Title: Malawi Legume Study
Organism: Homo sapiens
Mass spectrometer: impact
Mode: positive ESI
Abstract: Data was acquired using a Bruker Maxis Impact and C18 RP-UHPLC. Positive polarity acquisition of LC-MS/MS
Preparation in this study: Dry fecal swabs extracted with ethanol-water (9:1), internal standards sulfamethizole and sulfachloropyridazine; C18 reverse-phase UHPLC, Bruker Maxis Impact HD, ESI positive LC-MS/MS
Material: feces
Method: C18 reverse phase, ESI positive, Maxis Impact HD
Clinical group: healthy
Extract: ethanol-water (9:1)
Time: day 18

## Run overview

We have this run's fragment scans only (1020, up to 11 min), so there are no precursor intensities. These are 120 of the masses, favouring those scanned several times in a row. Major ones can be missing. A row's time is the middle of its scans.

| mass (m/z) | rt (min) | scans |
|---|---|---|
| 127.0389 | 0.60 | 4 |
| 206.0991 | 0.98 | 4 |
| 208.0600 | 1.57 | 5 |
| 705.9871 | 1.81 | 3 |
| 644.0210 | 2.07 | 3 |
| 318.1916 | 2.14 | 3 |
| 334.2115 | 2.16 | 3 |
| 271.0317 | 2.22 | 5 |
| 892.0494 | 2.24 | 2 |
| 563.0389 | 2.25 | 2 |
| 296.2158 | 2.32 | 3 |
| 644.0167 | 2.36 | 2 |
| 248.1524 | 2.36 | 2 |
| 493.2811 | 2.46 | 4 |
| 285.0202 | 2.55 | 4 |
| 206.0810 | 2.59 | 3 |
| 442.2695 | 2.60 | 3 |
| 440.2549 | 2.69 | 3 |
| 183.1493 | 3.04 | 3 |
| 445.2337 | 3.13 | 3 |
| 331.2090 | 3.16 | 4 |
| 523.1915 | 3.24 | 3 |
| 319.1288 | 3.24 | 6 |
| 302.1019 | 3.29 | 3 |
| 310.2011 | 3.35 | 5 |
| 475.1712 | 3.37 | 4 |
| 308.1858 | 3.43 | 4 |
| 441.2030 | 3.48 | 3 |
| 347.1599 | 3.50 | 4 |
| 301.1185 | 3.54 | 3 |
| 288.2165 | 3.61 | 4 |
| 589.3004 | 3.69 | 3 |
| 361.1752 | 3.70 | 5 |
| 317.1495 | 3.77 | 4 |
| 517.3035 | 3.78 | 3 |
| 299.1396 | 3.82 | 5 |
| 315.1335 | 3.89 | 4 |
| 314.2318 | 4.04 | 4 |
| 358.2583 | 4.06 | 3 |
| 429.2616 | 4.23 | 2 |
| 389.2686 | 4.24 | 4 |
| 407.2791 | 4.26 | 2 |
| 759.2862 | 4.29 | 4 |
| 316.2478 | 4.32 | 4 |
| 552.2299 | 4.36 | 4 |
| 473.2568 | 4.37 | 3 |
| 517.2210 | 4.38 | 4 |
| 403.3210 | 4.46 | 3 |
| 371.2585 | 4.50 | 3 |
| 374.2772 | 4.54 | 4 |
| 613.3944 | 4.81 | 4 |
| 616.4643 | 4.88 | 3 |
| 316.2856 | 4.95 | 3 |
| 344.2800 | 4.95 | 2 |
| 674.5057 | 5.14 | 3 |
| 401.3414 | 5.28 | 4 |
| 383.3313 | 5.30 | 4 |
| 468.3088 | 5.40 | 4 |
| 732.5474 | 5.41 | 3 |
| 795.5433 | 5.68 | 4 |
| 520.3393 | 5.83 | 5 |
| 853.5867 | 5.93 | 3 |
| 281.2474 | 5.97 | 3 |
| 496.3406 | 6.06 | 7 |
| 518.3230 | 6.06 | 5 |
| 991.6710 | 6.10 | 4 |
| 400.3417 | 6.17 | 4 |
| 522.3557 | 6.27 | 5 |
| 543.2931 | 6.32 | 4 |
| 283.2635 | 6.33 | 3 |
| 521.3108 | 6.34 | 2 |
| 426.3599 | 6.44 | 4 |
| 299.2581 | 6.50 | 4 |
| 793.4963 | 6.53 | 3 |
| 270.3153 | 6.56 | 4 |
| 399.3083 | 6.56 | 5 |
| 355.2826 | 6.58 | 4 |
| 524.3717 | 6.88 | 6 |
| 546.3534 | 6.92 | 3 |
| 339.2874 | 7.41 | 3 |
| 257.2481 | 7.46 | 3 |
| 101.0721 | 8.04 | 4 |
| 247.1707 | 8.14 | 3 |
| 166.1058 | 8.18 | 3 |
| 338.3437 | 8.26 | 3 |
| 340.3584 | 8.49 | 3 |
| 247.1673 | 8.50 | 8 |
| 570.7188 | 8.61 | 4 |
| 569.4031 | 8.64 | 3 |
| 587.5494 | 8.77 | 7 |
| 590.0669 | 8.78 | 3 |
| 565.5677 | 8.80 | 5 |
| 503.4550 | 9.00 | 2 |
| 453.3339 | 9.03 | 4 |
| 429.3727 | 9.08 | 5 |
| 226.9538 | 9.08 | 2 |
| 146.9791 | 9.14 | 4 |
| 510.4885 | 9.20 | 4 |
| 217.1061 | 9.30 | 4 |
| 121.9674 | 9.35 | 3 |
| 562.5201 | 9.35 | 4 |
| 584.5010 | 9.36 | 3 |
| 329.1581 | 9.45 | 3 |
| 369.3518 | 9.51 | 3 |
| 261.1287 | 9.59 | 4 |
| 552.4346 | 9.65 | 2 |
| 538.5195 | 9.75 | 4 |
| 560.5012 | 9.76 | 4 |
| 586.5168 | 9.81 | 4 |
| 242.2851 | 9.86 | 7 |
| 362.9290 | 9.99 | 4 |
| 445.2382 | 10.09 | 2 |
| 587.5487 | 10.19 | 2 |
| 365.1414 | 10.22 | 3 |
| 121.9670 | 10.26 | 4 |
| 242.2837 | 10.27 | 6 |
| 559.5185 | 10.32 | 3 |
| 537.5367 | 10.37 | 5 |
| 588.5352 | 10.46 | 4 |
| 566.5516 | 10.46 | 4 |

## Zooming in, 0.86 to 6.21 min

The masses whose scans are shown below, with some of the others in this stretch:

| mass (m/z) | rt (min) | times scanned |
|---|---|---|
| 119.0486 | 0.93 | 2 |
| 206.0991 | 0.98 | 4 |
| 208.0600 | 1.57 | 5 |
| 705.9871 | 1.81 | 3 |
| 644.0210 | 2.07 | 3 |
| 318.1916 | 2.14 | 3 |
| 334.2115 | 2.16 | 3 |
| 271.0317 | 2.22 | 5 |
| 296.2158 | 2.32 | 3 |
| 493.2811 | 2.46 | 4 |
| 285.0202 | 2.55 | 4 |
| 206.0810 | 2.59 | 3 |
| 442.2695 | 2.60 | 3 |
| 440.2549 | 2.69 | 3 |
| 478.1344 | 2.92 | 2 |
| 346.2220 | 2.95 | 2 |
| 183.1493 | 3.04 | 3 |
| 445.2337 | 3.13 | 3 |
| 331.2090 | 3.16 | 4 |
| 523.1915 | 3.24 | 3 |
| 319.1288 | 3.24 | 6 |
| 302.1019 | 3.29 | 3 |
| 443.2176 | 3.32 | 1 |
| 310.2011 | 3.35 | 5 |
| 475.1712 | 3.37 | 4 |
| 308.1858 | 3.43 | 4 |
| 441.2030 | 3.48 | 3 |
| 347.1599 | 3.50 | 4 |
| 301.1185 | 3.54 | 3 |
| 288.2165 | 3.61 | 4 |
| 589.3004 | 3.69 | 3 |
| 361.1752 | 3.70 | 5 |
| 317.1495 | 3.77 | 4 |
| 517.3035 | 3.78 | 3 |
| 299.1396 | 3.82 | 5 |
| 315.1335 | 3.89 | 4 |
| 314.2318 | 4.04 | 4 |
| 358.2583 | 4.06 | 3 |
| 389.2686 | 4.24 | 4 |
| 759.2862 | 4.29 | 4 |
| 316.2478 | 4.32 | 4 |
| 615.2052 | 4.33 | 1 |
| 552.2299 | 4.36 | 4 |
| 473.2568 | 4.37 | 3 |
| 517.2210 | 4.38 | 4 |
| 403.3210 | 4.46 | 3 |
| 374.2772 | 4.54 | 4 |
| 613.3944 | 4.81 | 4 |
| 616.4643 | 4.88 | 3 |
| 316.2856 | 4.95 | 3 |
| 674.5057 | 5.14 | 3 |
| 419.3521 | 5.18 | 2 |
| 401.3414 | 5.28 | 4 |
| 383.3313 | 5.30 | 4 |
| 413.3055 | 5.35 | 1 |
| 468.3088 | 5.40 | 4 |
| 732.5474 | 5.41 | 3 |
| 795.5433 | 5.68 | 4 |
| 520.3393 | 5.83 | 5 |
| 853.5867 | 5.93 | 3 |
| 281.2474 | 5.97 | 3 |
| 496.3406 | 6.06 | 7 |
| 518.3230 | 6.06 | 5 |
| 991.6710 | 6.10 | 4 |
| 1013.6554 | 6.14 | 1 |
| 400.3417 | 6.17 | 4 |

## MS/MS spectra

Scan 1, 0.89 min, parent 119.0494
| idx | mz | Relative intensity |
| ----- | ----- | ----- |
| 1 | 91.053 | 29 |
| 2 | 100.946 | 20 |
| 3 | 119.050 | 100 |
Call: Tentative composition C8H7O+. This ion alone may not settle the call.

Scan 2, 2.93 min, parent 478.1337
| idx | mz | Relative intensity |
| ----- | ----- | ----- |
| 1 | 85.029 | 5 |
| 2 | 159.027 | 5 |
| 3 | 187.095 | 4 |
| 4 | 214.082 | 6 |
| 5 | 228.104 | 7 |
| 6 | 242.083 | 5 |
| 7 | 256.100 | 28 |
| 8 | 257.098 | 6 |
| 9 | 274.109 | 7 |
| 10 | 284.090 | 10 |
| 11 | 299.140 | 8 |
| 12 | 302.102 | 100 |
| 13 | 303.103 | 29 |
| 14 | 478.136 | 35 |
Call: The ion is C22H24NO11+. Estimated probability 0.94.
Assigned peaks:
- 85.029 C4H5O2+
- 187.095 C9H15O4+
- 228.104 C14H14NO2+
- 242.083 C14H12NO3+
- 257.098 C19H13O+
- 274.109 C15H16NO4+
- 302.102 C16H16NO5+
- 478.136 precursor

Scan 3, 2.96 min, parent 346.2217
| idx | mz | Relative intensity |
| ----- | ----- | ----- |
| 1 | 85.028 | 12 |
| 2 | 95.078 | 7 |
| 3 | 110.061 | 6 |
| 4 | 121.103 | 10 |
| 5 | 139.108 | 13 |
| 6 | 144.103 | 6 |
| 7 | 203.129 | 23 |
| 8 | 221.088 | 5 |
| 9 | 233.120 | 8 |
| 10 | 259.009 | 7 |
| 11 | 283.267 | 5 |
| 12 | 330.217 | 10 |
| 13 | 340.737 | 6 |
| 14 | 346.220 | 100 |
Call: CAR 10:1;O2, C17H31NO6, [M+H]+; acylcarnitine by its class-specific fragments. Only the carbons, unsaturation and extra oxygens of the chain are known.
Assigned peaks:
- 85.028 C4H5O2+
- 110.061 C6H8NO+
- 144.103 C7H14NO2+
- 203.129 C10H19O4+
- 346.220 precursor

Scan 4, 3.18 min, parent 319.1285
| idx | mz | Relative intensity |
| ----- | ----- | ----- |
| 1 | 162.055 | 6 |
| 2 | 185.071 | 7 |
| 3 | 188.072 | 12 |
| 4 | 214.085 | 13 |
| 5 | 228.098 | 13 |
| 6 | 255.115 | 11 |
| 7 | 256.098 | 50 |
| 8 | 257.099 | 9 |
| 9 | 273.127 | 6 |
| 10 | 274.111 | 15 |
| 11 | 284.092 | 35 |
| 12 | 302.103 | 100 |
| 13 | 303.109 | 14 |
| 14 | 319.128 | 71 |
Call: The ion is C16H19N2O5+. Estimated probability 0.98.
Assigned peaks:
- 162.055 C9H8NO2+
- 185.071 C11H9N2O+
- 188.072 C11H10NO2+
- 214.085 C13H12NO2+
- 255.115 C15H15N2O2+
- 256.098 C15H14NO3+
- 284.092 C16H14NO4+
- 302.103 C16H16NO5+
- 319.128 precursor

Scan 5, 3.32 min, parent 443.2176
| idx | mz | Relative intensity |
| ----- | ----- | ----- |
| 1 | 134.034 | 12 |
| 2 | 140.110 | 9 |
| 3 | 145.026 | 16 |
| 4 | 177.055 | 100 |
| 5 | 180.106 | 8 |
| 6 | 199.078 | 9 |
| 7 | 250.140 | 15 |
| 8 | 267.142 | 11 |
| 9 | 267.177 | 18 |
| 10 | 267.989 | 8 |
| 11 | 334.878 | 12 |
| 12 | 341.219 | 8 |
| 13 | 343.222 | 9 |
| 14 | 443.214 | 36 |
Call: The ion is C24H31N2O6+. Estimated probability 0.95.
Assigned peaks:
- 177.055 C10H9O3+
- 443.214 precursor

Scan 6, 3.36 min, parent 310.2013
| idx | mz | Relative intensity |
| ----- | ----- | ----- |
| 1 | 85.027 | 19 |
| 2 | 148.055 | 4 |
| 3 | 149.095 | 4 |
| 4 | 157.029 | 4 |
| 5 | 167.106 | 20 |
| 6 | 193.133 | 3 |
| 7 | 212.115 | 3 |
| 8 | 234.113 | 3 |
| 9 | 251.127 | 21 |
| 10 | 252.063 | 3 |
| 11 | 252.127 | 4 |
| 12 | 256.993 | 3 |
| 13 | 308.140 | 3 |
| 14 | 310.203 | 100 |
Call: The ion is C17H28NO4+. Estimated probability 0.91. Likely class: Fatty Acyls.
Assigned peaks:
- 85.027 C4H5O2+
- 167.106 C10H15O2+
- 251.127 C14H19O4+
- 310.203 precursor

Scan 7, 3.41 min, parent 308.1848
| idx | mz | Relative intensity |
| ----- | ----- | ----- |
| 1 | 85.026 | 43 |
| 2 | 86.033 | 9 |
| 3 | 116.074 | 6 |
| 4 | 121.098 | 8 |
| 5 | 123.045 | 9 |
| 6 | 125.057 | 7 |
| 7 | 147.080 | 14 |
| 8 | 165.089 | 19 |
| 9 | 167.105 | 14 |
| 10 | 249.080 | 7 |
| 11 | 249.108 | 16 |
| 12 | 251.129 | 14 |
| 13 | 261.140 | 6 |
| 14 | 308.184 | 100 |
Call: The ion is C17H26NO4+. A better scan would help confirm this.

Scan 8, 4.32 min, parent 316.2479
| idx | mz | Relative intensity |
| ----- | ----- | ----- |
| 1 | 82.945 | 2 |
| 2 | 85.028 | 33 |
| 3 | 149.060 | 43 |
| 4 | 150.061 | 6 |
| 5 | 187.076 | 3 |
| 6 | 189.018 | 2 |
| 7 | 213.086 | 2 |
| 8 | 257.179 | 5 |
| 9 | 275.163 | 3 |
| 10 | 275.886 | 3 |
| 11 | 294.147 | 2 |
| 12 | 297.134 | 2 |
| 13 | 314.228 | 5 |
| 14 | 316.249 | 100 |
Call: The ion is C17H34NO4+. Estimated probability 0.97.
Assigned peaks:
- 85.028 C4H5O2+
- 149.060 C9H9O2+
- 316.249 precursor

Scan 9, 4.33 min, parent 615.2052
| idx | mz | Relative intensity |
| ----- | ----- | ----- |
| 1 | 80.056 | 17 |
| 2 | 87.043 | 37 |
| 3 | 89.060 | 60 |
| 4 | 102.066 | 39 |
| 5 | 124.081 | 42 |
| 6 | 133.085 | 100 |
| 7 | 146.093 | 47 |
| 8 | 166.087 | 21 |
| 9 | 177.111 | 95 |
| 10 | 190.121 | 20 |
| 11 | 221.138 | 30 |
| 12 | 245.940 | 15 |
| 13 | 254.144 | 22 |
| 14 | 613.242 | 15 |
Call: By mass alone: 89.060 C4H9O2+, 87.043 C4H7O2+. Commonly read as 89.060 (polyethylene glycol unit), though other structures fit. No confident formula. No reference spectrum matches.

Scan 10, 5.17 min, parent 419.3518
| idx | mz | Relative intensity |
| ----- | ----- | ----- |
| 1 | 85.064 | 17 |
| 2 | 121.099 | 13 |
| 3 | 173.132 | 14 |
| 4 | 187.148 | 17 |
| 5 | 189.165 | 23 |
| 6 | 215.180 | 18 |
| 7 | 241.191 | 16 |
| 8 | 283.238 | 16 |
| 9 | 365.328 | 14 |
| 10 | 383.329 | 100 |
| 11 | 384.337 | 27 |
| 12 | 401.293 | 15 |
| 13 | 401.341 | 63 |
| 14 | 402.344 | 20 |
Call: The ion is C27H47O3+. Estimated probability 1.00. Likely class: Steroids and steroid derivatives.
Assigned peaks:
- 85.064 C5H9O+
- 173.132 C13H17+
- 187.148 C14H19+
- 189.165 C14H21+
- 215.180 C16H23+
- 383.329 C27H43O+
- 401.341 C27H45O2+

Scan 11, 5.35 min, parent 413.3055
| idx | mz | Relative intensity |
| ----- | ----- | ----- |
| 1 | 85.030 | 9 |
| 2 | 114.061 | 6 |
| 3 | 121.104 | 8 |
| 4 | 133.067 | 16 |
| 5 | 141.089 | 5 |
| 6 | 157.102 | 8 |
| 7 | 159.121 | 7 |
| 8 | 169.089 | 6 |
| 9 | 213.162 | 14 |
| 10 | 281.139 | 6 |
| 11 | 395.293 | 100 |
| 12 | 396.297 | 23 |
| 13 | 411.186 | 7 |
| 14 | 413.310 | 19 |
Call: The ion is C27H41O3+. Estimated probability 0.96. Likely class: Steroids and steroid derivatives.
Assigned peaks:
- 157.102 C12H13+
- 395.293 C27H39O2+

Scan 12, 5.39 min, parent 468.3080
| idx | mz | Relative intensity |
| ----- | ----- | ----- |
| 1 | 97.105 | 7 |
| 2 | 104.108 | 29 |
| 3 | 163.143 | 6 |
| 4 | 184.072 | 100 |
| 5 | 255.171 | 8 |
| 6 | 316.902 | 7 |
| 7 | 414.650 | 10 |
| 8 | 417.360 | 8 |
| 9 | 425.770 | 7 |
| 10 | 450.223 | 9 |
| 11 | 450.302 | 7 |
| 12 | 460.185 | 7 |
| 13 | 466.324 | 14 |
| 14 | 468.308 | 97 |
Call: lysophosphatidylcholine; LPC 14:0; C22H46NO7P; [M+H]+.
Assigned peaks:
- 104.108 C5H14NO+
- 255.171 C11H28O4P+
- 450.302 C22H45NO6P+
- 468.308 precursor

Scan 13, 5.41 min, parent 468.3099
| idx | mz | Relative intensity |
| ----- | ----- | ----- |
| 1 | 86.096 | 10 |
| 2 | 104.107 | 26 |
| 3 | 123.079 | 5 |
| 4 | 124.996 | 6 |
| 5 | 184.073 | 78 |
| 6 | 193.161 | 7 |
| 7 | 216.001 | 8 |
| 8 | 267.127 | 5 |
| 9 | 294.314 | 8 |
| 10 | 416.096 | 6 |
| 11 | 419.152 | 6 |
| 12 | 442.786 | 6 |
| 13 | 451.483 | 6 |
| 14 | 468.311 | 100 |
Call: [M+H]+ of LPC 14:0, C22H46NO7P (rule-based lipid annotation).
Assigned peaks:
- 86.096 C5H12N+
- 104.107 C5H14NO+
- 184.073 C5H15NO4P+
- 294.314 C20H40N+
- 468.311 precursor

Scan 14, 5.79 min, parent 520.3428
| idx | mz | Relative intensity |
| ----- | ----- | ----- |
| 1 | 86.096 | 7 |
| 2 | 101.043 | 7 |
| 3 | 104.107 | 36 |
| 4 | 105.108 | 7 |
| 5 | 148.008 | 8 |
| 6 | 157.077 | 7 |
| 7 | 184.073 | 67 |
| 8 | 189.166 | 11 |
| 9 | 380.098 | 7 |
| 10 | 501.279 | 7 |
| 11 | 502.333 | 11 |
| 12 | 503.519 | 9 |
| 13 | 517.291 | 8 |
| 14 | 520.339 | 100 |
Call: Lipid: LPC 18:2 (C26H50NO7P, [M+H]+).
Assigned peaks:
- 86.096 C5H12N+
- 104.107 C5H14NO+
- 184.073 C5H15NO4P+
- 502.333 C26H49NO6P+
- 520.339 precursor

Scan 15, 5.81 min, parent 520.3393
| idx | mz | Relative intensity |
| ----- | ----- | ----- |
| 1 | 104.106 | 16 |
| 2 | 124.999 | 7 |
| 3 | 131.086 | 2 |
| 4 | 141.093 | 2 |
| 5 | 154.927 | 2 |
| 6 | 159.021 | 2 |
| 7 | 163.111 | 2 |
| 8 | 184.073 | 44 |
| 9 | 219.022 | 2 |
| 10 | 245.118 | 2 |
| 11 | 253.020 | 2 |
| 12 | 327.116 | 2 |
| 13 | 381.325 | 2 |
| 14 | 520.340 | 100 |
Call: LPC 18:2, C26H50NO7P, [M+H]+; lysophosphatidylcholine by its class-specific fragments.
Assigned peaks:
- 104.106 C5H14NO+
- 124.999 C2H6O4P+
- 131.086 C10H11+
- 159.021 C6H8O3P+
- 163.111 C11H15O+
- 184.073 C5H15NO4P+
- 245.118 C15H17O3+
- 520.340 precursor

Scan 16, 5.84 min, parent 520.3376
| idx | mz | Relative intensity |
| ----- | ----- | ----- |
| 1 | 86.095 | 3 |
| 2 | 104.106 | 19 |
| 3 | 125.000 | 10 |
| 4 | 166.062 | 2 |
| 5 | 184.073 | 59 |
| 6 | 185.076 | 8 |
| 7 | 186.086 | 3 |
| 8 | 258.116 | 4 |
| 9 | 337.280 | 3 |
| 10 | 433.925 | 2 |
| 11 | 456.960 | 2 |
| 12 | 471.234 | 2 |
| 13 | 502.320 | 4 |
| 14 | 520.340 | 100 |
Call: lysophosphatidylcholine; LPC 18:2; C26H50NO7P; [M+H]+. Double-bond position and branching are not determined.
Assigned peaks:
- 86.095 C5H12N+
- 104.106 C5H14NO+
- 125.000 C2H6O4P+
- 184.073 C5H15NO4P+
- 520.340 precursor

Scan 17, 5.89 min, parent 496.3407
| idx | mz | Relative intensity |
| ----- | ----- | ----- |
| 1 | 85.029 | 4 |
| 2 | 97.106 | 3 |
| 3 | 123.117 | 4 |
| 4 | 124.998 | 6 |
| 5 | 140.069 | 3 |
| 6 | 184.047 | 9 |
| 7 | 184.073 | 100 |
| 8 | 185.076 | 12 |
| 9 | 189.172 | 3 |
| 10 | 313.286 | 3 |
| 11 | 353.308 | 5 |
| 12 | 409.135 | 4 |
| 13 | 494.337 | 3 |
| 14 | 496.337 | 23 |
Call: Level 3: LPC 16:0 | C24H50NO7P | [M+H]+.
Assigned peaks:
- 85.029 C4H5O2+
- 184.073 C5H15NO4P+
- 353.308 C22H41O3+
- 496.337 precursor

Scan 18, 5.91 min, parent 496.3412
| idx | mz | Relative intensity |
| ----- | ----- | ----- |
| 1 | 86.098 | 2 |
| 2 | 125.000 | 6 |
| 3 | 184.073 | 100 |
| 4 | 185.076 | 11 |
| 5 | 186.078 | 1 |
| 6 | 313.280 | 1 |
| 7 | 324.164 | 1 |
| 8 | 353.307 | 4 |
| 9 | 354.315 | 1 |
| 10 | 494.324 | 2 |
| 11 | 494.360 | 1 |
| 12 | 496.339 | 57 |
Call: The ion is C24H51NO7P+. Estimated probability 0.99. Likely class: Glycerophospholipids.
Assigned peaks:
- 125.000 C2H6O4P+
- 184.073 C5H15NO4P+
- 496.339 precursor

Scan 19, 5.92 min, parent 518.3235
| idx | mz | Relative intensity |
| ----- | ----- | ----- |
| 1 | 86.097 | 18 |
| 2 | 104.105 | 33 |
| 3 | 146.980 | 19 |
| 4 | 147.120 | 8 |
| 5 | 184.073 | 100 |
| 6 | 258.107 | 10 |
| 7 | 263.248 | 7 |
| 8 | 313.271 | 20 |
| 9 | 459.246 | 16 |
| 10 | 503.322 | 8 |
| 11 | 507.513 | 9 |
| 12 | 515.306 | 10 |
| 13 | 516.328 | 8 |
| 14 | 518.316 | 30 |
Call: Comes out with scan 17, and the two masses fit one molecule, C24H50NO7P, as [M+H]+ there and [M+Na]+ here. The ion is then C24H50NNaO7P+.
Assigned peaks:
- 86.097 C5H12N+
- 459.246 C21H41NaO7P+
- 518.316 precursor

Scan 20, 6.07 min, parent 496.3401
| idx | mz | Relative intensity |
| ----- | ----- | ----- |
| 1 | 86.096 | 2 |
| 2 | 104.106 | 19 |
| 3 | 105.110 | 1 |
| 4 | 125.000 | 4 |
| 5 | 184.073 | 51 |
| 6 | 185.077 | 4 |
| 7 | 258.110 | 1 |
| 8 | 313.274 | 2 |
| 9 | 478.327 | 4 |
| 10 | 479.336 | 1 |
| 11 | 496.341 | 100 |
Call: Fragments are those of a lysophosphatidylcholine. Mass fits LPC 16:0, C24H50NO7P, as [M+H]+.
Assigned peaks:
- 86.096 C5H12N+
- 104.106 C5H14NO+
- 125.000 C2H6O4P+
- 184.073 C5H15NO4P+
- 478.327 C24H49NO6P+
- 496.341 precursor

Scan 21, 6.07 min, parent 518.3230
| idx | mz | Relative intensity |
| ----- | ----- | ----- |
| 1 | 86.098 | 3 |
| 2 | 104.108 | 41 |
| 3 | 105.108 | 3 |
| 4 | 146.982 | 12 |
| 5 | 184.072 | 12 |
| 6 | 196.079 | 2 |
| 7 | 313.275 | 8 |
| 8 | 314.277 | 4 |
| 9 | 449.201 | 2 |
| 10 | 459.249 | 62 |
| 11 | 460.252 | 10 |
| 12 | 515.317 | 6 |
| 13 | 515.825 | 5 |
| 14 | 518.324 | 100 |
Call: Elutes with scan 17, and together they fit one molecule, C24H50NO7P, as [M+H]+ there and [M+Na]+ here. Level 3: C24H50NO7P | [M+Na]+ | LPC 16:0 or isomer. Branching and the place of the chain on the backbone are not determined.
Assigned peaks:
- 86.098 C5H12N+
- 104.108 C5H14NO+
- 146.982 C2H5NaO4P+
- 313.275 C19H37O3+
- 459.249 C21H41NaO7P+
- 518.324 precursor

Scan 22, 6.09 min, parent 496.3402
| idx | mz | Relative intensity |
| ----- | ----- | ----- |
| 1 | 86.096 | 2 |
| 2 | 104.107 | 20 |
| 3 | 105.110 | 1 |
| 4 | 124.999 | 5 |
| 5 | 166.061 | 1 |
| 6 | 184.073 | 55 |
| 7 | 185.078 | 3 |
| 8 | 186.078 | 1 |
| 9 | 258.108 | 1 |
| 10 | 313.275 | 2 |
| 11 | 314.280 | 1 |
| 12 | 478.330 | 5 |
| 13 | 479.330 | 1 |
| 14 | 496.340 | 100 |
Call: Fragments are those of a lysophosphatidylcholine. Mass fits LPC 16:0, C24H50NO7P, as [M+H]+.
Assigned peaks:
- 86.096 C5H12N+
- 104.107 C5H14NO+
- 124.999 C2H6O4P+
- 184.073 C5H15NO4P+
- 313.275 C19H37O3+
- 478.330 C24H49NO6P+
- 496.340 precursor

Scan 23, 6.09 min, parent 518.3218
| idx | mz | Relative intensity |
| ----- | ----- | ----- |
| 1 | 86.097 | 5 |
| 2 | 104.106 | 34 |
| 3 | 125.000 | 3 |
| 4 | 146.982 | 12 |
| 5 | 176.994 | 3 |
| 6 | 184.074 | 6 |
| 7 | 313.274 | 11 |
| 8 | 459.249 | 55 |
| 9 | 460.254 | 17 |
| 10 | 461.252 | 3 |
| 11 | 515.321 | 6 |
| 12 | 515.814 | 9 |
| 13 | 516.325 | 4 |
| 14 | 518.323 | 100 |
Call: This mass peaks at the same time as that of scan 17, and the two masses fit one molecule, C24H50NO7P, as [M+H]+ there and [M+Na]+ here. [M+Na]+ of C24H50NO7P. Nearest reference: LPC 16:0; the fit is partial. Branching and the place of the chain on the backbone are not determined. (lysophosphatidylcholine).
Assigned peaks:
- 86.097 C5H12N+
- 104.106 C5H14NO+
- 146.982 C2H5NaO4P+
- 313.274 C19H37O3+
- 459.249 C21H41NaO7P+
- 518.323 precursor

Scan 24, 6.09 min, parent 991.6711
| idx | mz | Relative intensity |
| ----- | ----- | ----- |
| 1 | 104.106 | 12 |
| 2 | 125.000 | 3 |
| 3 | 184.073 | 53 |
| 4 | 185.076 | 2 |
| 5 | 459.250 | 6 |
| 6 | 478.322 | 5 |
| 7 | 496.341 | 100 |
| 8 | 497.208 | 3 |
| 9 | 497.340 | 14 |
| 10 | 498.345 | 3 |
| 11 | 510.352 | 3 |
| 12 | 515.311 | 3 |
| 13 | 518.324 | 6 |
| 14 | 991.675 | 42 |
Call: This mass peaks at the same time as that of scan 17, and the two masses fit one molecule, C24H50NO7P, as [M+H]+ there and [2M+H]+ here. That would make the ion C48H101N2O14P2+.
Assigned peaks:
- 104.106 C5H14NO+
- 184.073 C5H15NO4P+
- 991.675 precursor

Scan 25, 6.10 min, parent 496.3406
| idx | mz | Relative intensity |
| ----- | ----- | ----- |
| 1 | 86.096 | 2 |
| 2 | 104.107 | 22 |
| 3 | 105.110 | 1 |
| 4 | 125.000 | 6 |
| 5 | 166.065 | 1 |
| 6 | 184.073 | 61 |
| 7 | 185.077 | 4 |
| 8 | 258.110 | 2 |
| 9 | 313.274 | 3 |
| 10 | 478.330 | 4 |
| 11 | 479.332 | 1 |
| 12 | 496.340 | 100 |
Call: lysophosphatidylcholine; LPC 16:0; C24H50NO7P; [M+H]+.
Assigned peaks:
- 104.107 C5H14NO+
- 125.000 C2H6O4P+
- 184.073 C5H15NO4P+
- 313.274 C19H37O3+
- 478.330 C24H49NO6P+
- 496.340 precursor

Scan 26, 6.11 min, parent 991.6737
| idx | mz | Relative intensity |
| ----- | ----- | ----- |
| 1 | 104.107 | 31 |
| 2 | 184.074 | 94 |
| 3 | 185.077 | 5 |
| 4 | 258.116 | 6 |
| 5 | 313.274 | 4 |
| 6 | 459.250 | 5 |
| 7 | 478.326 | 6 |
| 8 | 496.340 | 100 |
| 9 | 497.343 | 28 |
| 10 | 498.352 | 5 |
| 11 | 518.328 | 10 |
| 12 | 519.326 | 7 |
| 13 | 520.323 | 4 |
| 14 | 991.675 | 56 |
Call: This mass peaks at the same time as that of scan 17, and together they fit one molecule, C24H50NO7P, as [M+H]+ there and [2M+H]+ here. So this ion is probably C48H101N2O14P2+.
Assigned peaks:
- 104.107 C5H14NO+
- 184.074 C5H15NO4P+
- 313.274 C19H37O3+
- 991.675 precursor

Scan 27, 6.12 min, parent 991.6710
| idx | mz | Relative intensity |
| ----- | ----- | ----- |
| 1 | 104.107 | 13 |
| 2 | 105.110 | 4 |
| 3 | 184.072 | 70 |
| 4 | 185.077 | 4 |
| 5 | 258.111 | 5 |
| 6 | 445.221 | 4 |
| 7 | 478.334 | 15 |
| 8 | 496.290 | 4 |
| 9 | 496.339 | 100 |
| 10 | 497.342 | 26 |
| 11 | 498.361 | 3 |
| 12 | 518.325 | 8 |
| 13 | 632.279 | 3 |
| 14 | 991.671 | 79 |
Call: This mass peaks at the same time as that of scan 17, and the two masses fit one molecule, C24H50NO7P, as [M+H]+ there and [2M+H]+ here. So this ion is probably C48H101N2O14P2+.
Assigned peaks:
- 104.107 C5H14NO+
- 184.072 C5H15NO4P+
- 991.671 precursor

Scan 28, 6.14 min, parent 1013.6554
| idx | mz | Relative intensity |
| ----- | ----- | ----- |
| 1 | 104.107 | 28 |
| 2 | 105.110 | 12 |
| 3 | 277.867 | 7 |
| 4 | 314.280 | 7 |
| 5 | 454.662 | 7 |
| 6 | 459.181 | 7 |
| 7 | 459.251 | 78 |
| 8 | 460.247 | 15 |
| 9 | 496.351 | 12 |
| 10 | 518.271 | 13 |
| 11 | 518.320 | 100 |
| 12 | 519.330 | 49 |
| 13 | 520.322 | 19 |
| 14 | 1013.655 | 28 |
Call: This mass peaks at the same time as that of scan 17, and together they fit one molecule, C24H50NO7P, as [M+H]+ there and [2M+Na]+ here. That would make the ion C48H100N2NaO14P2+.
Assigned peaks:
- 104.107 C5H14NO+
- 1013.655 precursor

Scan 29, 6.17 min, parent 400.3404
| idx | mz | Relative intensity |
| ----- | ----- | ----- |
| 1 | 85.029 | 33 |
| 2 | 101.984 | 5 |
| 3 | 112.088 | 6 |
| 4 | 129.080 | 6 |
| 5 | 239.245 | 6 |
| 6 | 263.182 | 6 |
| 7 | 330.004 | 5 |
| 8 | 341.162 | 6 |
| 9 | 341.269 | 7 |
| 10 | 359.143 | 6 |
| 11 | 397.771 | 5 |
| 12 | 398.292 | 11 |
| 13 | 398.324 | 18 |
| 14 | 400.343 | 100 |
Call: acylcarnitine; CAR 16:0; C23H45NO4; [M+H]+.
Assigned peaks:
- 85.029 C4H5O2+
- 341.269 C20H37O4+
- 400.343 precursor

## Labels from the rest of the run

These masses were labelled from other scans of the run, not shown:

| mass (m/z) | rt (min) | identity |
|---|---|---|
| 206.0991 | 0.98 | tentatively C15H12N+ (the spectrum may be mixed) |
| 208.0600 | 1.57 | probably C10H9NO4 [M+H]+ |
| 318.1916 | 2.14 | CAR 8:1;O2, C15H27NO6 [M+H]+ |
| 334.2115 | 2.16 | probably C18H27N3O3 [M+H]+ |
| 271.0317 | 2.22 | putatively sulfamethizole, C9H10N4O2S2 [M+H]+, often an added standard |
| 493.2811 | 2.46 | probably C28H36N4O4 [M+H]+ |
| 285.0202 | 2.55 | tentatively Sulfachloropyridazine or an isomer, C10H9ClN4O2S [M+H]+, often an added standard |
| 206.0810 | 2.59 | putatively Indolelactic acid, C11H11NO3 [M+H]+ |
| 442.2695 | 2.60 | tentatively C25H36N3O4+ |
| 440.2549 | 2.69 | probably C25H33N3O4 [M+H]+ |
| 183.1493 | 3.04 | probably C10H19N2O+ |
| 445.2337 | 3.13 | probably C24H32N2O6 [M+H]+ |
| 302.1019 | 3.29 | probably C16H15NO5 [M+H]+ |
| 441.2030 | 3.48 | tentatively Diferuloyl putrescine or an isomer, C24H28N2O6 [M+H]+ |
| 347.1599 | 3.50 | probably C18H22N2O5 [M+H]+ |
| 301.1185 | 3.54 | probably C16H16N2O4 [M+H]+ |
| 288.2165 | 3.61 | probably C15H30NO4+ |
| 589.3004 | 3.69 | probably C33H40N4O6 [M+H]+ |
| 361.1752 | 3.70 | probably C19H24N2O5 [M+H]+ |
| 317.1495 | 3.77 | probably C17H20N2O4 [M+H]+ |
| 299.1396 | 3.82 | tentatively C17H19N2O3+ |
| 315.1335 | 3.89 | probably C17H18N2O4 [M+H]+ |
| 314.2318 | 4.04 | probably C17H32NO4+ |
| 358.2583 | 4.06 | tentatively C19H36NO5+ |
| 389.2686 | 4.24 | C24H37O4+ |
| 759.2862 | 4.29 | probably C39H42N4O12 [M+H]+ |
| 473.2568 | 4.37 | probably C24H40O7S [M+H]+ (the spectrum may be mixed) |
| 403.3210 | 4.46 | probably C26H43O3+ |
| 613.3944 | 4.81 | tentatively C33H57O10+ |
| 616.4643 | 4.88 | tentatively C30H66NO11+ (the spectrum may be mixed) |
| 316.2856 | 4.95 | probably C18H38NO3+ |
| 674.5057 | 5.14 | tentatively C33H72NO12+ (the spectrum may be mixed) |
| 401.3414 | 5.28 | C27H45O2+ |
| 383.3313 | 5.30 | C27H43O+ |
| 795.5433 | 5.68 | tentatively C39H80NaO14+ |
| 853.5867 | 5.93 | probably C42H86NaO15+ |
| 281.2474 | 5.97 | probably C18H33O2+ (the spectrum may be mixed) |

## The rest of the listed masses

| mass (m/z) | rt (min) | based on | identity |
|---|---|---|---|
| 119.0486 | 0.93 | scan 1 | tentatively C8H7O+ |
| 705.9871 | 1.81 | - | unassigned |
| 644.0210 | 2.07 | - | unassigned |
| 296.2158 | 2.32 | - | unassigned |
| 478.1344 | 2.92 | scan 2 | C22H24NO11+ |
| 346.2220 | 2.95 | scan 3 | CAR 10:1;O2, C17H31NO6 [M+H]+ |
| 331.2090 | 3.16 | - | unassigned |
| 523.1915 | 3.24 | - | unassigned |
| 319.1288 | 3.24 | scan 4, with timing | probably [M+NH4]+ of the molecule that gives 302.1019 (C16H15NO5) |
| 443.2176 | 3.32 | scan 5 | C24H31N2O6+ |
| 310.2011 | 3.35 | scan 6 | C17H28NO4+ |
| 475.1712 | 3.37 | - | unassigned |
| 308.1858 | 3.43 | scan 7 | probably C17H26NO4+ |
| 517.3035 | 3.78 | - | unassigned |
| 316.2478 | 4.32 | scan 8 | C17H34NO4+ |
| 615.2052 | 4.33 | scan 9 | unassigned |
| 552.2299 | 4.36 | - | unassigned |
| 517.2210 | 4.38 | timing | probably [M+2Na-H]+ of the molecule that gives 473.2568 (C24H40O7S) |
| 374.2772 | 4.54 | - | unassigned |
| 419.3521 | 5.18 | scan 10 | C27H47O3+ |
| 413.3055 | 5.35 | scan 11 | C27H41O3+ |
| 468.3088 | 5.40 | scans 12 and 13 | LPC 14:0, C22H46NO7P [M+H]+ |
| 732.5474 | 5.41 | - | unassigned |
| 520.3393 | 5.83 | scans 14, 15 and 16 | LPC 18:2, C26H50NO7P [M+H]+ |
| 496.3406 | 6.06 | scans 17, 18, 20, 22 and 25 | LPC 16:0, C24H50NO7P [M+H]+ |
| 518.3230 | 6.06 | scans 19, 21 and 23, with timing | probably [M+Na]+ of the molecule that gives 496.3406 (LPC 16:0) |
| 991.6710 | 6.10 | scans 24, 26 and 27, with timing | probably [2M+H]+ of the molecule that gives 496.3406 (LPC 16:0) |
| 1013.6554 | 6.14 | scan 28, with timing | probably [2M+Na]+ of the molecule that gives 496.3406 (LPC 16:0) |
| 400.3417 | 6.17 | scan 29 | CAR 16:0, C23H45NO4 [M+H]+ |

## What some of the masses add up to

- At 3.29 min, 2 masses probably come from one molecule, C16H15NO5: 302.1019 [M+H]+ and 319.1288 [M+NH4]+.
- At 4.37 min, 2 masses probably come from one molecule, C24H40O7S: 473.2568 [M+H]+ and 517.2210 [M+2Na-H]+.
- At 6.06 min, 4 masses probably come from one molecule, LPC 16:0 (C24H50NO7P): 496.3406 [M+H]+, 518.3230 [M+Na]+, 991.6710 [2M+H]+ and 1013.6554 [2M+Na]+.